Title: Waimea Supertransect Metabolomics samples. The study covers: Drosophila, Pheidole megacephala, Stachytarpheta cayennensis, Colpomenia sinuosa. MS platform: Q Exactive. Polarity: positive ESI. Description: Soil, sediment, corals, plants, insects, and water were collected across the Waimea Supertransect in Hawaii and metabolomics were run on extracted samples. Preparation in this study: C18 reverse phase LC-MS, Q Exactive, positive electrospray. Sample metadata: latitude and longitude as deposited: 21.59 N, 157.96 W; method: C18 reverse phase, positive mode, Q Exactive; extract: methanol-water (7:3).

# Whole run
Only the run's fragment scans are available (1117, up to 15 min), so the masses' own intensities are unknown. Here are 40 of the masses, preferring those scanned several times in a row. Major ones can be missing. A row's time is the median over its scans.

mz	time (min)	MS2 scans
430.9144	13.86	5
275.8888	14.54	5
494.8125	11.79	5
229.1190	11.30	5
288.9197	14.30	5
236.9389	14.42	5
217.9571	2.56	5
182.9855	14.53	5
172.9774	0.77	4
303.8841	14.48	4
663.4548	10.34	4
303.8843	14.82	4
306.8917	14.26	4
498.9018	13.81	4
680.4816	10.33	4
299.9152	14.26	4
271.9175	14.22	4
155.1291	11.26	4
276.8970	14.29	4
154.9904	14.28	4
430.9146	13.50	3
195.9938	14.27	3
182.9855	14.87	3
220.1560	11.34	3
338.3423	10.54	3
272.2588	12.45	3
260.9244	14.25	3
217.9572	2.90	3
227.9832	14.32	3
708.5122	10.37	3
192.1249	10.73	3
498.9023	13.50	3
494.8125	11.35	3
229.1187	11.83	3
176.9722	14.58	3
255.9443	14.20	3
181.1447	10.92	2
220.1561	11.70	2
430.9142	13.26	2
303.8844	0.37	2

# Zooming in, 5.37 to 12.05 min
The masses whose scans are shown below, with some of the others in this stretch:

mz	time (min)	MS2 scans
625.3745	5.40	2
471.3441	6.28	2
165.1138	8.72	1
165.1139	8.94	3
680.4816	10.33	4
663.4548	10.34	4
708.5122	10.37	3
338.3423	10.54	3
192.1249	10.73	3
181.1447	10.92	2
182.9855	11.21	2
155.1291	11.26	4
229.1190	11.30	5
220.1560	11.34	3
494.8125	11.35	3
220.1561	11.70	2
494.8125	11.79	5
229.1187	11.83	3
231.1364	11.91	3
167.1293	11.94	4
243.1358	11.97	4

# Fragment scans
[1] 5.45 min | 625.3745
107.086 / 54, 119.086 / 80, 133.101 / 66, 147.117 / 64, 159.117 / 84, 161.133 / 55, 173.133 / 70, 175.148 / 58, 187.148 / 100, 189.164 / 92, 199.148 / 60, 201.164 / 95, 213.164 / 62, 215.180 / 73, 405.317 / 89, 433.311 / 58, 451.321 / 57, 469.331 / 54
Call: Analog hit: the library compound | CC1(C)CCC2(C(=O)O)CCC3(C)C(=CCC4C5(C)CC(O)C(O)C(C)(COC(=O)c6cc(O)c(O)c(O)c6)C5CCC43C)C2C1O | [M+H]+ | delta -31.9898 | -O2. That gives C37H52O8 ([M+H]+). The scaffold is a hypothesis.
Peak assignments: m/z 451.321 C30H43O3+ | m/z 433.311 C30H41O2+ | m/z 405.317 C29H41O+ | m/z 215.180 C16H23+ | m/z 213.164 C16H21+ | m/z 201.164 C15H21+ | m/z 199.148 C15H19+ | m/z 189.164 C14H21+ | m/z 187.148 C14H19+ | m/z 175.148 C13H19+ | m/z 173.133 C13H17+ | m/z 161.133 C12H17+ | m/z 159.117 C12H15+ | m/z 147.117 C11H15+ | m/z 133.101 C10H13+ | m/z 119.086 C9H11+ | m/z 107.086 C8H11+

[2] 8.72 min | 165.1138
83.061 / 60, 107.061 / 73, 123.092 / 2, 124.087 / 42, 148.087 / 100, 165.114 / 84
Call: The ion is C8H13N4+. Confidence 1.00.
Peak assignments: m/z 165.114 precursor | m/z 148.087 C8H10N3+ | m/z 124.087 C6H10N3+ | m/z 107.061 C6H7N2+ | m/z 83.061 C4H7N2+

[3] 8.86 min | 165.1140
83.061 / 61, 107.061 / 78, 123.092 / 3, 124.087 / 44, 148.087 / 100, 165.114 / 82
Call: The ion is C8H13N4+. Confidence 1.00.
Peak assignments: m/z 165.114 precursor | m/z 148.087 C8H10N3+ | m/z 124.087 C6H10N3+ | m/z 107.061 C6H7N2+ | m/z 83.061 C4H7N2+

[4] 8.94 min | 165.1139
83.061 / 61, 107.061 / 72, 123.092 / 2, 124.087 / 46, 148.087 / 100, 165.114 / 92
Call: The ion is C8H13N4+. Confidence 1.00.
Peak assignments: m/z 165.114 precursor | m/z 148.087 C8H10N3+ | m/z 124.087 C6H10N3+ | m/z 107.061 C6H7N2+ | m/z 83.061 C4H7N2+

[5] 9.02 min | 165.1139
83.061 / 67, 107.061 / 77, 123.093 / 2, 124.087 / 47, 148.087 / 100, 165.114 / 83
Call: The ion is C8H13N4+. Confidence 1.00.
Peak assignments: m/z 165.114 precursor | m/z 148.087 C8H10N3+ | m/z 124.087 C6H10N3+ | m/z 107.061 C6H7N2+ | m/z 83.061 C4H7N2+

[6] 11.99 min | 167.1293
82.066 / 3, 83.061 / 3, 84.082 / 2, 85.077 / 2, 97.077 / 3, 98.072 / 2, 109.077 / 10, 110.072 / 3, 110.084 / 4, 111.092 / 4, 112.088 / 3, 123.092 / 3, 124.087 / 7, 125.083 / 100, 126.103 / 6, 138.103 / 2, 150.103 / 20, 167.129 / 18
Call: Likely formula C8H14N4 ([M+H]+, ion C8H15N4+). Confidence 0.89.
Peak assignments: m/z 167.129 precursor | m/z 150.103 C8H12N3+ | m/z 126.103 C6H12N3+ | m/z 125.083 C5H9N4+ | m/z 124.087 C6H10N3+ | m/z 109.077 C6H9N2+

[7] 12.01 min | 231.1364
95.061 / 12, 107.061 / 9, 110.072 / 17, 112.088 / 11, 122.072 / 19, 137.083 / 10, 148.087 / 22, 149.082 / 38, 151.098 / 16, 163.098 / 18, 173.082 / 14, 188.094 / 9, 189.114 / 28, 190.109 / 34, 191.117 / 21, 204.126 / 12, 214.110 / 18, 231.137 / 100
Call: The ion is C11H15N6+. This ion alone may not settle the call. Confidence 0.92.
Peak assignments: m/z 231.137 precursor | m/z 214.110 C11H12N5+ | m/z 191.117 C9H13N5+• | m/z 190.109 C9H12N5+ | m/z 189.114 C10H13N4+ | m/z 188.094 C9H10N5+ | m/z 173.082 C9H9N4+ | m/z 163.098 C8H11N4+ | m/z 151.098 C7H11N4+ | m/z 149.082 C7H9N4+ | m/z 148.087 C8H10N3+ | m/z 137.083 C6H9N4+ | m/z 122.072 C6H8N3+ | m/z 112.088 C5H10N3+ | m/z 110.072 C5H8N3+ | m/z 107.061 C6H7N2+ | m/z 95.061 C5H7N2+

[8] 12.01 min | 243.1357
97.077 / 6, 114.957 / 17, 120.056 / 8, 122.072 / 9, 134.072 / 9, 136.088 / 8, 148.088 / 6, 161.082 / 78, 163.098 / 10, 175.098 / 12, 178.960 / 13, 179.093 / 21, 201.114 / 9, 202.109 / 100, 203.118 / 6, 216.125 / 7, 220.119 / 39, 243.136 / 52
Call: The ion is C12H15N6+. This ion alone may not settle the call. Confidence 0.97.
Peak assignments: m/z 243.136 precursor | m/z 216.125 C11H14N5+ | m/z 202.109 C10H12N5+ | m/z 201.114 C11H13N4+ | m/z 175.098 C9H11N4+ | m/z 163.098 C8H11N4+ | m/z 161.082 C8H9N4+ | m/z 148.088 C8H10N3+ | m/z 136.088 C7H10N3+ | m/z 134.072 C7H8N3+ | m/z 122.072 C6H8N3+ | m/z 120.056 C6H6N3+ | m/z 97.077 C5H9N2+

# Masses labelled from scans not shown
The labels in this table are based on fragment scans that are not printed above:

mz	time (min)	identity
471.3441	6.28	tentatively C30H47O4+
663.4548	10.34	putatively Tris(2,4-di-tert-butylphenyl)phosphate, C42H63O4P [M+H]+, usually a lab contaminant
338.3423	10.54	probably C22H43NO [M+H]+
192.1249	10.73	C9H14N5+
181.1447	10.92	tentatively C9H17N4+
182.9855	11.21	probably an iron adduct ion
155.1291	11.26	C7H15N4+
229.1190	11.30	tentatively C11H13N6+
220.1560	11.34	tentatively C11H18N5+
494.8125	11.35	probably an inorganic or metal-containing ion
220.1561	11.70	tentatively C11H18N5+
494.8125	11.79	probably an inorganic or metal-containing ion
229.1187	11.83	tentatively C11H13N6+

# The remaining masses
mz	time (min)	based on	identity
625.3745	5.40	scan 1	probably C37H52O8 [M+H]+
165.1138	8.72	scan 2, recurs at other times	C8H13N4+ (perhaps background, or a peak's tail)
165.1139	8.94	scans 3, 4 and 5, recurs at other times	C8H13N4+ (perhaps background, or a peak's tail)
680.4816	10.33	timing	probably [M+NH4]+ of the molecule that gives 663.4548 (putatively Tris(2,4-di-tert-butylphenyl)phosphate), usually a lab contaminant
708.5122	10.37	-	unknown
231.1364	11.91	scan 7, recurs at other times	probably C11H15N6+ (perhaps background, or a peak's tail)
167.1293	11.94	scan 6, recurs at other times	probably C8H14N4 [M+H]+ (perhaps background, or a peak's tail)
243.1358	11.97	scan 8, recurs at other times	probably C12H15N6+ (perhaps background, or a peak's tail)

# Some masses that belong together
- At 10.34 min, 2 masses probably come from one molecule, putatively Tris(2,4-di-tert-butylphenyl)phosphate (C42H63O4P), usually a lab contaminant: 663.4548 [M+H]+ and 680.4816 [M+NH4]+.